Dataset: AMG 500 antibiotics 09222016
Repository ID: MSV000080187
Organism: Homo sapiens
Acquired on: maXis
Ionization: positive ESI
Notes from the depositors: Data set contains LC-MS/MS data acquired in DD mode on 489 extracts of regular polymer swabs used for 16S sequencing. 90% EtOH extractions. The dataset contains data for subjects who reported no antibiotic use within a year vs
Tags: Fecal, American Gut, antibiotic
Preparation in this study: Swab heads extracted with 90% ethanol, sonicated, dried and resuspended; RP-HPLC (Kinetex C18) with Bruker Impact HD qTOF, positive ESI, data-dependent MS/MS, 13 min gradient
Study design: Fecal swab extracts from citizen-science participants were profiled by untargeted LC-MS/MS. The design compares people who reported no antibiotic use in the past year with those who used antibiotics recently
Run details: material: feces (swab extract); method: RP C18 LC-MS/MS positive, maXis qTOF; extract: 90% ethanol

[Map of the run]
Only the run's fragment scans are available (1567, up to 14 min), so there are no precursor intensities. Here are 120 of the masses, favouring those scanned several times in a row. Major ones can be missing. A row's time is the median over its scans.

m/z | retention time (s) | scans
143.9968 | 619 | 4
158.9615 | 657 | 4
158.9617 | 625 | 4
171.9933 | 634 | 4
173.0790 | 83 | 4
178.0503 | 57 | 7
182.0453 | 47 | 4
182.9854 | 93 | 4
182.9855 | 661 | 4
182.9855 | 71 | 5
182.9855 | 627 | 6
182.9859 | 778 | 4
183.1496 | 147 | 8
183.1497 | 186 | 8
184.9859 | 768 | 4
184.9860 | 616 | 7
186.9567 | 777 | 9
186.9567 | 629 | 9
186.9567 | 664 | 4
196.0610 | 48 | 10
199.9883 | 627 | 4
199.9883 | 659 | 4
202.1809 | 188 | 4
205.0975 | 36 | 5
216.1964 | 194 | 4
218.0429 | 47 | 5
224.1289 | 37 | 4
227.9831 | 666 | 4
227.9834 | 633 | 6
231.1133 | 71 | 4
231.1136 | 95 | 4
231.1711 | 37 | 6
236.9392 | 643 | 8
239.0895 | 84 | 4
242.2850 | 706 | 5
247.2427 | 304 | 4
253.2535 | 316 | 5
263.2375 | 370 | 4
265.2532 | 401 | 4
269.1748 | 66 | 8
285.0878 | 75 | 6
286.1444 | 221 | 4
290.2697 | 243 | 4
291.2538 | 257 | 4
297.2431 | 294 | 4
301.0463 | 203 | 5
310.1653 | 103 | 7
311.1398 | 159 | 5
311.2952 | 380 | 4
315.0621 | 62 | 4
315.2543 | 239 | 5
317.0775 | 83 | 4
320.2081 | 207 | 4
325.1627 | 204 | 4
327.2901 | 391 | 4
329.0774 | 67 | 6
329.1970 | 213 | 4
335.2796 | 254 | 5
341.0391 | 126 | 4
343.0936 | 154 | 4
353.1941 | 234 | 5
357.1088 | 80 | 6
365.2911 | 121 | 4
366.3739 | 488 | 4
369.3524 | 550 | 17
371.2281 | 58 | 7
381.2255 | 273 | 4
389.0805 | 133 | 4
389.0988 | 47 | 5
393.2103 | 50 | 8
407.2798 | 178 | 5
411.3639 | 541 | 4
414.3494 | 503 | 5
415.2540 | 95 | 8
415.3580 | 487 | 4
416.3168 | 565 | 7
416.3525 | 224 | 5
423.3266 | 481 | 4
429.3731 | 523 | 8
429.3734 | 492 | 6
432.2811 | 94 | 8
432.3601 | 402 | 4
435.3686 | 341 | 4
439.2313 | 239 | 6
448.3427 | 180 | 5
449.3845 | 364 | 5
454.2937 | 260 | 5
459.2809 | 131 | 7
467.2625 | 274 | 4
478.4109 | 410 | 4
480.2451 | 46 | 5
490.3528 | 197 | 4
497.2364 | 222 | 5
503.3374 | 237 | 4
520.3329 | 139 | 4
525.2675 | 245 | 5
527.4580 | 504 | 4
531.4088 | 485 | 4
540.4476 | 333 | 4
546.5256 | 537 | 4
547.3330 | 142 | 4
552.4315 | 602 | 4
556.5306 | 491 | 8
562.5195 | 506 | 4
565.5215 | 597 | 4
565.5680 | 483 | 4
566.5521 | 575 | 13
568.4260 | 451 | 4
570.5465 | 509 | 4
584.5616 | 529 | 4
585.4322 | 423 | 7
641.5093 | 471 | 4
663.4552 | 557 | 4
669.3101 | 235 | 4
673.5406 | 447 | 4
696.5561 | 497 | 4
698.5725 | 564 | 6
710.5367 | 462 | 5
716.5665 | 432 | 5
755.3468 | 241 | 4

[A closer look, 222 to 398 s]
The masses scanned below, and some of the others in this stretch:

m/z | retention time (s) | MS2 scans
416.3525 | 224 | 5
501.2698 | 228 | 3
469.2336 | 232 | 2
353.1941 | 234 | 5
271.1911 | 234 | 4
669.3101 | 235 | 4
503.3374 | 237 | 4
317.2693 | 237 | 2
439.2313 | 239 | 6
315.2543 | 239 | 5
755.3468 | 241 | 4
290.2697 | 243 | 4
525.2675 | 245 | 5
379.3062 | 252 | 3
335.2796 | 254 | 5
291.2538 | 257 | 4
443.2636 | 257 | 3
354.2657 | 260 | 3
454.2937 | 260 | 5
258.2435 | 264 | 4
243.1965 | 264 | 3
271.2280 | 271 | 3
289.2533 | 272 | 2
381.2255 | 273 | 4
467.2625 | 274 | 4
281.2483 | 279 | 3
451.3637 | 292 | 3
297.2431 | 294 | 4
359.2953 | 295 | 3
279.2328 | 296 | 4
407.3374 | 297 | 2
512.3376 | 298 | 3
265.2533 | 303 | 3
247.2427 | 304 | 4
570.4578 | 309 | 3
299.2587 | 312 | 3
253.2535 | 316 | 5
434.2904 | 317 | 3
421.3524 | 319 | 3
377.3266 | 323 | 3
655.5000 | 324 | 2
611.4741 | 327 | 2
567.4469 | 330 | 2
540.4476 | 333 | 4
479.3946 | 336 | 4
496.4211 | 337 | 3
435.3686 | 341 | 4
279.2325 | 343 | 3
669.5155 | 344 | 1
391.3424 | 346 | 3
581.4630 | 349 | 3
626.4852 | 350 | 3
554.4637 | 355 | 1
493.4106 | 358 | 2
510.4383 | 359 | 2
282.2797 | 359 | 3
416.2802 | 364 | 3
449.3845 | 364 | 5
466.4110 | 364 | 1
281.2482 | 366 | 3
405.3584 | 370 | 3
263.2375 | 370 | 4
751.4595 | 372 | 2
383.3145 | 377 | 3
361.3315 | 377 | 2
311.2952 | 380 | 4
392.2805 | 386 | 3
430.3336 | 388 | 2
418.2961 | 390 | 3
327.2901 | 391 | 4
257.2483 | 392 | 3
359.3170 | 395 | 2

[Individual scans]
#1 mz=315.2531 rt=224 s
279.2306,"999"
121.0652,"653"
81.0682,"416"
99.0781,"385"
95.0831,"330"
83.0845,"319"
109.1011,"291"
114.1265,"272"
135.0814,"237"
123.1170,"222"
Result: C18H35O4+; most likely C18H34O4 as [M+H]+. No structure assigned. Much of the strong signal is not assigned to this ion.

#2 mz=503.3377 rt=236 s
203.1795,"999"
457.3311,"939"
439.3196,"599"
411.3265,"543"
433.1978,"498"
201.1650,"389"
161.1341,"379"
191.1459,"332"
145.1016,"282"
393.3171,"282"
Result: [M+H]+ of C30H46O6; probably Medicagenic acid, CC1(C)CCC2(C(=O)O)CCC3(C)C(=CCC4C5(C)CC(O)C(O)C(C)(C(=O)O)C5CCC43C)C2C1 or a near isomer.
Structure candidates for C30H46O6 [M+H]+, most likely first: Medicagenic acid, CC1(C)CCC2(C(=O)O)CCC3(C)C(=CCC4C5(C)CC(O)C(O)C(C)(C(=O)O)C5CCC43C)C2C1, p=0.46; ilexgeninA, CC1CCC2(C(=O)O)CCC3(C)C(=CCC4C5(C)CCC(O)C(C)(C(=O)O)C5CCC43C)C2C1(C)O, p=0.05; CC1(C)CCC2(C(=O)O)CCC3(C)C(=CCC4C(C)(CC(=O)O)C(C(C)(C)C(=O)O)CCC43C)C2C1, p=0.03; CC1CCC2(C(=O)O)CCC3(C)C(=CCC4C5(C)CC(O)C(O)C(C)(C(=O)O)C5CCC43C)C2C1C (in silico), p=0.03; other, p=0.43
Peak assignments: m/z 145.1016 C11H13+; m/z 203.1795 C15H23+; m/z 393.3171 C28H41O+; m/z 411.3265 C28H43O2+ (C2H4O4 lost); m/z 439.3196 C29H43O3+ (CH2O2 + H2O lost); m/z 457.3311 C29H45O4+ (CH2O2 lost)

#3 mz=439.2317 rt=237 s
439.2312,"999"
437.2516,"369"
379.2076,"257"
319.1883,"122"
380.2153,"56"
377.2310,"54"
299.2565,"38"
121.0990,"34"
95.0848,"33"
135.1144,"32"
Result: C21H36NaO8+; most likely C21H36O8 as [M+Na]+. No structure assigned.
Peak assignments: m/z 95.0848 C7H11+; m/z 299.2565 C18H35O3+; m/z 377.2310 C20H34NaO5+ (CH2O3 lost); m/z 379.2076 C19H32NaO6+ (C2H4O2 lost); m/z 439.2312 precursor

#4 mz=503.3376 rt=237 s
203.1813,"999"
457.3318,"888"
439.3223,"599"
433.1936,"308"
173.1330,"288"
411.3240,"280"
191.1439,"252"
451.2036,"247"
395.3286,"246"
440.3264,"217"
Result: Composition C30H47O6+; not identified further. Class: Prenol lipids.
Peak assignments: m/z 173.1330 C13H17+; m/z 191.1439 C13H19O+; m/z 395.3286 C28H43O+; m/z 411.3240 C28H43O2+ (C2H4O4 lost); m/z 439.3223 C29H43O3+ (CH2O2 + H2O lost); m/z 457.3318 C29H45O4+ (CH2O2 lost)

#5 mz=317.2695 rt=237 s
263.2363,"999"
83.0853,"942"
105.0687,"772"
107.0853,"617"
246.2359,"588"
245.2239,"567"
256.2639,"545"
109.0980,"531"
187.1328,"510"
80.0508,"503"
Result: Ion formula probably C18H37O4+. Much of the strong signal is not assigned to this ion.

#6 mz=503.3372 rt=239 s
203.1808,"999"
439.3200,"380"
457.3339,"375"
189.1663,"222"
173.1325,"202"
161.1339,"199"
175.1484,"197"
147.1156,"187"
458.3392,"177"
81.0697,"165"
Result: Composition C30H47O6+; not identified further. Class: Prenol lipids.
Peak assignments: m/z 81.0697 C6H9+; m/z 173.1325 C13H17+; m/z 175.1484 C13H19+; m/z 439.3200 C29H43O3+ (CH2O2 + H2O lost); m/z 457.3339 C29H45O4+ (CH2O2 lost)

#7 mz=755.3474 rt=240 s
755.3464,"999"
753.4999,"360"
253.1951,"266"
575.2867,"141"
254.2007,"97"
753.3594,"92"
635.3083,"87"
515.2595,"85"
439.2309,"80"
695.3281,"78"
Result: Mass differences fit C2H4O2 to 695.3281.

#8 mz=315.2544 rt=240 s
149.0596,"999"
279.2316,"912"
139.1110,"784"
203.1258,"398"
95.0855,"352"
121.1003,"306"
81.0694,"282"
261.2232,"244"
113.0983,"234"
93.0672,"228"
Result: Ion formula probably C18H35O4+.
Peak assignments: m/z 81.0694 C6H9+; m/z 95.0855 C7H11+; m/z 121.1003 C9H13+; m/z 139.1110 C9H15O+; m/z 279.2316 C18H31O2+ (2 H2O lost)

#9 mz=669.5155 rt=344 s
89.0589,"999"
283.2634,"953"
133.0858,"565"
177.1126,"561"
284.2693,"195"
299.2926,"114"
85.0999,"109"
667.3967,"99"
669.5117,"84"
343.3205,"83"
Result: [M+H]+ of C35H72O11; a weak lead is CCCCCCCCCCCCCCCOCCOCCOCCOCCOCCOCCOCCOCCOCCOCCO or something close to it. Class: Organooxygen compounds.
Structure candidates for C35H72O11 [M+H]+, most likely first: CCCCCCCCCCCCCCCOCCOCCOCCOCCOCCOCCOCCOCCOCCOCCO, p=0.38; other, p=0.62
Peak assignments: m/z 89.0589 C4H9O2+; m/z 133.0858 C6H13O3+; m/z 177.1126 C8H17O4+; m/z 283.2634 C18H35O2+; m/z 299.2926 C19H39O2+; m/z 343.3205 C21H43O3+; m/z 669.5117 precursor

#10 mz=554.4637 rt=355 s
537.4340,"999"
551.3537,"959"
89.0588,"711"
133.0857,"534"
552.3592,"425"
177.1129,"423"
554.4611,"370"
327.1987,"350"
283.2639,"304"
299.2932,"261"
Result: Ion formula probably C29H64NO8+.
Peak assignments: m/z 283.2639 C18H35O2+; m/z 299.2932 C19H39O2+; m/z 537.4340 C29H61O8+ (NH3 lost); m/z 554.4611 precursor

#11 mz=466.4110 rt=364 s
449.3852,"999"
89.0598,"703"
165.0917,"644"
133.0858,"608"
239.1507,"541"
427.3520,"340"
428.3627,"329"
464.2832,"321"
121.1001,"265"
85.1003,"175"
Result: Ion formula probably C25H56NO6+.
Peak assignments: m/z 85.1003 C6H13+; m/z 121.1001 C9H13+; m/z 165.0917 C10H13O2+; m/z 449.3852 C25H53O6+ (NH3 lost)

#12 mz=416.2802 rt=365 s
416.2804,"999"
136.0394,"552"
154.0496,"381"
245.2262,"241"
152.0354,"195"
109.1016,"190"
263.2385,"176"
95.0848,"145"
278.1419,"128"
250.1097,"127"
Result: C25H38NO4+; most likely C25H37NO4 as [M+H]+. No structure assigned. Class: Benzene and substituted derivatives.
Peak assignments: m/z 95.0848 C7H11+; m/z 109.1016 C8H13+; m/z 136.0394 C7H6NO2+; m/z 154.0496 C7H8NO3+; m/z 245.2262 C18H29+; m/z 263.2385 C18H31O+; m/z 416.2804 precursor

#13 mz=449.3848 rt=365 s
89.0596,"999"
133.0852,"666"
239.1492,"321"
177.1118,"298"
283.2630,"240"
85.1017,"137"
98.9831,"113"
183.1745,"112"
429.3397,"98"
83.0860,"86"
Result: [M+H]+ of C25H52O6; a weak lead is CCCCCCCCCCCCCCCOCCOCCOCCOCCOCCO or something close to it.
Structure candidates for C25H52O6 [M+H]+, most likely first: CCCCCCCCCCCCCCCOCCOCCOCCOCCOCCO, p=0.39; other, p=0.61
Peak assignments: m/z 83.0860 C6H11+; m/z 85.1017 C6H13+; m/z 183.1745 C12H23O+; m/z 239.1492 C10H23O6+

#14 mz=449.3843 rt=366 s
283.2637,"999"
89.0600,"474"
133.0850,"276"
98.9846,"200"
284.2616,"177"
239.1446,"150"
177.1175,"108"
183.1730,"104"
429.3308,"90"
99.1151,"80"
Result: Composition C25H53O6+; not identified further. A better scan would help confirm this. Much of the strong signal is not assigned to this ion.

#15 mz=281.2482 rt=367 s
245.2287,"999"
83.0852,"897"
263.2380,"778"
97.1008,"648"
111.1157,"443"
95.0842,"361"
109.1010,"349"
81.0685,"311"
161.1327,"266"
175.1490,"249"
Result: C18H33O2+; most likely C18H32O2 as [M+H]+. No structure assigned.
Peak assignments: m/z 83.0852 C6H11+; m/z 97.1008 C7H13+; m/z 109.1010 C8H13+; m/z 111.1157 C8H15+; m/z 263.2380 C18H31O+ (H2O lost)

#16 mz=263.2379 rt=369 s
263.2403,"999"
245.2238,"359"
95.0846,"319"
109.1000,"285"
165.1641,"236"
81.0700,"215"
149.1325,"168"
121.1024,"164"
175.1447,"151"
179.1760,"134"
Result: Comes out with scan 15, and together they fit one molecule, C18H32O2, as [M+H]+ there and [M+H-H2O]+ here. From this scan alone: By mass alone: 165.1641 C12H21+, 149.1325 C11H17+, 81.0700 C6H9+.

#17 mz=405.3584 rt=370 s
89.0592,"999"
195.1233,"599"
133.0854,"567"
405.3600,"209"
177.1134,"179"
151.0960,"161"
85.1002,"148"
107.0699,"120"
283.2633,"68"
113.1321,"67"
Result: [M+H]+ of C23H48O5; a weak lead is 2-[2-[2-(2-pentadecoxyethoxy)ethoxy]ethoxy]ethanol, CCCCCCCCCCCCCCCOCCOCCOCCOCCO or something close to it. Class: Organooxygen compounds.
Peak assignments: m/z 85.1002 C6H13+; m/z 107.0699 C4H11O3+; m/z 113.1321 C8H17+; m/z 151.0960 C6H15O4+; m/z 195.1233 C8H19O5+; m/z 405.3600 precursor

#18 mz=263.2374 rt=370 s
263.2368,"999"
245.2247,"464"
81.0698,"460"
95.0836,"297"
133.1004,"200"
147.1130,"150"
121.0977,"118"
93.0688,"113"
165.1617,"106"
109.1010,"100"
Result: Elutes with scan 15, and the two masses fit one molecule, C18H32O2, as [M+H]+ there and [M+H-H2O]+ here. So this ion is probably C18H31O+.

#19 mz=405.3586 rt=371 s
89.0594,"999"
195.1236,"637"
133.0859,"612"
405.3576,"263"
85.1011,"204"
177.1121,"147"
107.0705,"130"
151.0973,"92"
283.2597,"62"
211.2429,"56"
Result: [M+H]+ of C23H48O5; a weak lead is 2-[2-[2-(2-pentadecoxyethoxy)ethoxy]ethoxy]ethanol, CCCCCCCCCCCCCCCOCCOCCOCCOCCO or something close to it. Class: Organooxygen compounds.
Peak assignments: m/z 85.1011 C6H13+; m/z 107.0705 C4H11O3+; m/z 151.0973 C6H15O4+; m/z 195.1236 C8H19O5+; m/z 211.2429 C15H31+; m/z 405.3576 precursor

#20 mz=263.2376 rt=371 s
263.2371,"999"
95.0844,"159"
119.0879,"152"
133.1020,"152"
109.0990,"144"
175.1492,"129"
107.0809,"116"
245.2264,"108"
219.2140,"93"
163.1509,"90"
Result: Elutes with scan 15, and the two masses fit one molecule, C18H32O2, as [M+H]+ there and [M+H-H2O]+ here. That would make the ion C18H31O+.

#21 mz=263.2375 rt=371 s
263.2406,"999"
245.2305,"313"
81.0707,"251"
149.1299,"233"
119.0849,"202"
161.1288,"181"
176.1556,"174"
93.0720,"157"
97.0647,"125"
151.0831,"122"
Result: Comes out with scan 15, and together they fit one molecule, C18H32O2, as [M+H]+ there and [M+H-H2O]+ here. Without that clue: By mass alone: 119.0849 C9H11+, 81.0707 C6H9+.

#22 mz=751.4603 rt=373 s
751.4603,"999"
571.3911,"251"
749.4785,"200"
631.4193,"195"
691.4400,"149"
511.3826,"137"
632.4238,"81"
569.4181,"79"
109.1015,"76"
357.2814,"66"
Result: Mass differences fit C2H4O2 to 691.4400. By mass alone: 109.1015 C8H13+.

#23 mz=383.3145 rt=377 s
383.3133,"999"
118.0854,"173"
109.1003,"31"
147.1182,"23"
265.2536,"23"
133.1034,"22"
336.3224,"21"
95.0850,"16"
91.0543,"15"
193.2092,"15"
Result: Ion formula probably C23H43O4+. A better scan would help confirm this.

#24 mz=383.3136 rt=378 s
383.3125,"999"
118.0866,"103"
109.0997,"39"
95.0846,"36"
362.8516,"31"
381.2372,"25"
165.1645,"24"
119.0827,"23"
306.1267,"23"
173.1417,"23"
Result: Ion formula probably C23H43O4+. A better scan would help confirm this.

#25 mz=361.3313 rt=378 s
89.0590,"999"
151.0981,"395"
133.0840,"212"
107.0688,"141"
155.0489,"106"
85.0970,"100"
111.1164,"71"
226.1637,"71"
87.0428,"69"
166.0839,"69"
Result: [M+H]+ of C21H44O4; a weak lead is 2-[2-(2-pentadecoxyethoxy)ethoxy]ethanol, CCCCCCCCCCCCCCCOCCOCCOCCO or something close to it. Class: Organooxygen compounds. A better scan would help confirm this.
Peak assignments: m/z 111.1164 C8H15+

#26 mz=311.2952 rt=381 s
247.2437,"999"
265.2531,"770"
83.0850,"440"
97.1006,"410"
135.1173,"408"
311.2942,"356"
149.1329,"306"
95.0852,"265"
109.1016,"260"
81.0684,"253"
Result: Composition C20H39O2+; not identified further. Class: Fatty Acyls.
Peak assignments: m/z 83.0850 C6H11+; m/z 95.0852 C7H11+; m/z 97.1006 C7H13+; m/z 109.1016 C8H13+; m/z 135.1173 C10H15+; m/z 149.1329 C11H17+; m/z 265.2531 C18H33O+ (C2H6O lost); m/z 311.2942 precursor

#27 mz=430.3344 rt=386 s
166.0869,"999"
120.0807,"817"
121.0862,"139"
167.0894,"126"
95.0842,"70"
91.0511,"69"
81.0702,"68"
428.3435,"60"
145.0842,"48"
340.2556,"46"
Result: By mass alone: 120.0807 C8H10N+, 81.0702 C6H9+. Possible markers: 120.0807 (phenylalanine immonium). Tentative formulas, best first: C24H48NO3S+, score 0.34; C27H44NO3+, score 0.31. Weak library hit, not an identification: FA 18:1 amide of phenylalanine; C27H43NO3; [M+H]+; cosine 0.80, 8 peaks.

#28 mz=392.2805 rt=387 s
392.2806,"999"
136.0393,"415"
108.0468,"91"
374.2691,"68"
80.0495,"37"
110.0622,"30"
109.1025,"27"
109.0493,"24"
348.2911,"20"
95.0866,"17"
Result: [M+H]+ of C23H37NO4; probably 5-(hexadecanoylamino)-2-hydroxybenzoic acid, CCCCCCCCCCCCCCCC(=O)Nc1ccc(O)c(C(=O)O)c1 or a near isomer. Class: Benzene and substituted derivatives.
Peak assignments: m/z 80.0495 C5H6N+; m/z 136.0393 C7H6NO2+; m/z 348.2911 C22H38NO2+ (CO2 lost); m/z 374.2691 C23H36NO3+ (H2O lost); m/z 392.2806 precursor

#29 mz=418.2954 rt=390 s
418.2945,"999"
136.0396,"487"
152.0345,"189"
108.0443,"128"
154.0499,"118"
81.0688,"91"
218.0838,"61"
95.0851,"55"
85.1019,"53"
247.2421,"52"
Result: A weak lead: FA 18:1 amide of 5-aminosalicylic acid, C25H39NO4, [M+H]+.
Peak assignments: m/z 85.1019 C6H13+; m/z 95.0851 C7H11+; m/z 108.0443 C6H6NO+; m/z 136.0396 C7H6NO2+; m/z 152.0345 C7H6NO3+; m/z 154.0499 C7H8NO3+; m/z 247.2421 C18H31+; m/z 418.2945 precursor

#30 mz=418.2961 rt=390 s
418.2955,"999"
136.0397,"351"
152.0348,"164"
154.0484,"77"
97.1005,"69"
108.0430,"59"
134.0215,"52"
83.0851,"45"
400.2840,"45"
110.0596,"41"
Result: A weak lead: FA 18:1 amide of 5-aminosalicylic acid, C25H39NO4, [M+H]+.
Peak assignments: m/z 83.0851 C6H11+; m/z 97.1005 C7H13+; m/z 110.0596 C6H8NO+; m/z 136.0397 C7H6NO2+; m/z 152.0348 C7H6NO3+; m/z 400.2840 C25H38NO3+ (H2O lost); m/z 418.2955 precursor

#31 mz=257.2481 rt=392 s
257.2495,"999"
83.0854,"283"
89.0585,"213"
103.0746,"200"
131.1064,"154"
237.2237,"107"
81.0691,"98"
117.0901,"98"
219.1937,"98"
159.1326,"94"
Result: By mass alone: 83.0854 C6H11+.

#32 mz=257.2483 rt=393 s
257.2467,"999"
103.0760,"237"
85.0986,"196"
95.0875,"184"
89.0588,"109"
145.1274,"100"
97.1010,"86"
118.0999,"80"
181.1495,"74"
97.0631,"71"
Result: Composition C16H33O2+; not identified further. May be an in-source fragment.

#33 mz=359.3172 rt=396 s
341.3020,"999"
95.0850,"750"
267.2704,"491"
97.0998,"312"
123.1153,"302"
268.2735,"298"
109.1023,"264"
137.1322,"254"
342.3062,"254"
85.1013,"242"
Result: Composition C21H43O4+; not identified further. A better scan would help confirm this.

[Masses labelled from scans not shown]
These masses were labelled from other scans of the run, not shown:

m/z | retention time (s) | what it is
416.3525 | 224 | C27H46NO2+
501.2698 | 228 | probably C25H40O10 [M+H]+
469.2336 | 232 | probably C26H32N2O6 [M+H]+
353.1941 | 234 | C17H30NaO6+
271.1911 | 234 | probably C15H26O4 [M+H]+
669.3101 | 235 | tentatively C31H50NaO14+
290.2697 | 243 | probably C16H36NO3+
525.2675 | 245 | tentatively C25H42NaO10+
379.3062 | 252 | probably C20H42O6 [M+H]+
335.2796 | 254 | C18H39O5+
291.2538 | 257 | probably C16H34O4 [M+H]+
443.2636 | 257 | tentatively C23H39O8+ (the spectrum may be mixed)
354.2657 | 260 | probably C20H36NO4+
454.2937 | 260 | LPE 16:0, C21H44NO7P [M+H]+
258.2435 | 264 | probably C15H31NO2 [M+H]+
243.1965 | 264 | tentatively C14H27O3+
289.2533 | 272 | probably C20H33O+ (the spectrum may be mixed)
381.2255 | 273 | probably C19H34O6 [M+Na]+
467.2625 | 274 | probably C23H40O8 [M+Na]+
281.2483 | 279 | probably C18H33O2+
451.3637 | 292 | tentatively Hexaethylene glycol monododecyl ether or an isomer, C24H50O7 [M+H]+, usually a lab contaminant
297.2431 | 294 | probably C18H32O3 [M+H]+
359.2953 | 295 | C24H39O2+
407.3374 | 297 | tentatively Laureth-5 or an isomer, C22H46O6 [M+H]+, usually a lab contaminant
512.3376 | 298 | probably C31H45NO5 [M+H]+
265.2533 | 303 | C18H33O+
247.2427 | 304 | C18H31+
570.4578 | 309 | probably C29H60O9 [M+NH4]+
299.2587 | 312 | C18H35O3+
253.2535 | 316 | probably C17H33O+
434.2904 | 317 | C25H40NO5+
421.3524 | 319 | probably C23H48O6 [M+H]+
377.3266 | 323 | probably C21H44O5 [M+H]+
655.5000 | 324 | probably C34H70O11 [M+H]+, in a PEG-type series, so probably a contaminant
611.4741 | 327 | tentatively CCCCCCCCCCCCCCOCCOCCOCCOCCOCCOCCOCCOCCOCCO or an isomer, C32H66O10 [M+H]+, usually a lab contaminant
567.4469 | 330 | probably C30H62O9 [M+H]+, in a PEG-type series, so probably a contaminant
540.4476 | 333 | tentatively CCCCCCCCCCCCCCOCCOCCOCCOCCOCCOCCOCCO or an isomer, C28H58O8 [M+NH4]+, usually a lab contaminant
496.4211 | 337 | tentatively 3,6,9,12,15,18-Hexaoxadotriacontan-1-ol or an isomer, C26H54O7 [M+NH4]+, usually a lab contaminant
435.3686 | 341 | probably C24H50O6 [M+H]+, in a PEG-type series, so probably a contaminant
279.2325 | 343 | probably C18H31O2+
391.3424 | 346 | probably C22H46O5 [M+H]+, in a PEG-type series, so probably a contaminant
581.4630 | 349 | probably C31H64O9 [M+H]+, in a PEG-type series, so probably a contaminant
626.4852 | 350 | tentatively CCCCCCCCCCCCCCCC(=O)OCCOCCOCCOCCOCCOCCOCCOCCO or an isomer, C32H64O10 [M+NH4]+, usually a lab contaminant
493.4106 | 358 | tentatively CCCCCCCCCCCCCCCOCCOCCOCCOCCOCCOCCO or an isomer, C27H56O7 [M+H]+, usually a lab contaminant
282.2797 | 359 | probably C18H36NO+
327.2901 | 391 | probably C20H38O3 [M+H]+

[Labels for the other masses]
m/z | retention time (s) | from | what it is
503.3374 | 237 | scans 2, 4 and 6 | likely Medicagenic acid or an isomer, C30H46O6 [M+H]+
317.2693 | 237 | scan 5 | tentatively C18H37O4+ (the spectrum may be mixed)
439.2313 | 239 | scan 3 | probably C21H36O8 [M+Na]+
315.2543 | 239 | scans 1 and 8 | probably C18H34O4 [M+H]+ (the spectrum may be mixed)
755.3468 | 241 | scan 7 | no label
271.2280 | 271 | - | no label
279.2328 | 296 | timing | probably [M+H-H2O]+ of the molecule that gives 297.2431 (C18H32O3)
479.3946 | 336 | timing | probably [M+H]+ of the molecule that gives 496.4211 (tentatively 3,6,9,12,15,18-Hexaoxadotriacontan-1-ol or an isomer), usually a lab contaminant
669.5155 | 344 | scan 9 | tentatively CCCCCCCCCCCCCCCOCCOCCOCCOCCOCCOCCOCCOCCOCCOCCO or an isomer, C35H72O11 [M+H]+, usually a lab contaminant
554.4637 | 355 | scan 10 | tentatively C29H64NO8+
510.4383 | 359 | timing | probably [M+NH4]+ of the molecule that gives 493.4106 (tentatively CCCCCCCCCCCCCCCOCCOCCOCCOCCOCCOCCO or an isomer), usually a lab contaminant
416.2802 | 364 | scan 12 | probably C25H37NO4 [M+H]+
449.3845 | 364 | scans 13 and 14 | tentatively CCCCCCCCCCCCCCCOCCOCCOCCOCCOCCO or an isomer, C25H52O6 [M+H]+, usually a lab contaminant
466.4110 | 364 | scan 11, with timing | probably [M+NH4]+ of the molecule that gives 449.3845 (tentatively CCCCCCCCCCCCCCCOCCOCCOCCOCCOCCO or an isomer), usually a lab contaminant
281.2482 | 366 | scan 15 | probably C18H32O2 [M+H]+
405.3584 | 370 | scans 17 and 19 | tentatively 2-[2-[2-(2-pentadecoxyethoxy)ethoxy]ethoxy]ethanol or an isomer, C23H48O5 [M+H]+, usually a lab contaminant
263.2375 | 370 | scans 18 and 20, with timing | probably [M+H-H2O]+ of the molecule that gives 281.2482 (C18H32O2)
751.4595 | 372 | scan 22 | no label
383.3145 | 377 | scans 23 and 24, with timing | tentatively C23H43O4+, though it may just be [M+Na]+ of the molecule that gives 361.3315 (tentatively 2-[2-(2-pentadecoxyethoxy)ethoxy]ethanol or an isomer), usually a lab contaminant
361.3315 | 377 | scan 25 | tentatively 2-[2-(2-pentadecoxyethoxy)ethoxy]ethanol or an isomer, C21H44O4 [M+H]+, usually a lab contaminant
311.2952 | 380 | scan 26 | C20H39O2+
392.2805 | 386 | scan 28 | likely 5-(hexadecanoylamino)-2-hydroxybenzoic acid or an isomer, C23H37NO4 [M+H]+
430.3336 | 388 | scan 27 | no label
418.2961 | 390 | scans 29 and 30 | tentatively FA 18:1 amide of 5-aminosalicylic acid, C25H39NO4 [M+H]+
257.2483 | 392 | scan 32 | probably C16H33O2+
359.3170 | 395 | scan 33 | probably C21H43O4+

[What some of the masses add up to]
- At 294 s, 2 masses probably come from one molecule, C18H32O3: 297.2431 [M+H]+ and 279.2328 [M+H-H2O]+.
- At 337 s, 2 masses probably come from one molecule, tentatively 3,6,9,12,15,18-Hexaoxadotriacontan-1-ol or an isomer (C26H54O7), usually a lab contaminant: 496.4211 [M+NH4]+ and 479.3946 [M+H]+.
- At 358 s, 2 masses probably come from one molecule, tentatively CCCCCCCCCCCCCCCOCCOCCOCCOCCOCCOCCO or an isomer (C27H56O7), usually a lab contaminant: 493.4106 [M+H]+ and 510.4383 [M+NH4]+.
- At 364 s, 2 masses probably come from one molecule, tentatively CCCCCCCCCCCCCCCOCCOCCOCCOCCOCCO or an isomer (C25H52O6), usually a lab contaminant: 449.3845 [M+H]+ and 466.4110 [M+NH4]+.
- At 366 s, 2 masses probably come from one molecule, C18H32O2: 281.2482 [M+H]+ and 263.2375 [M+H-H2O]+.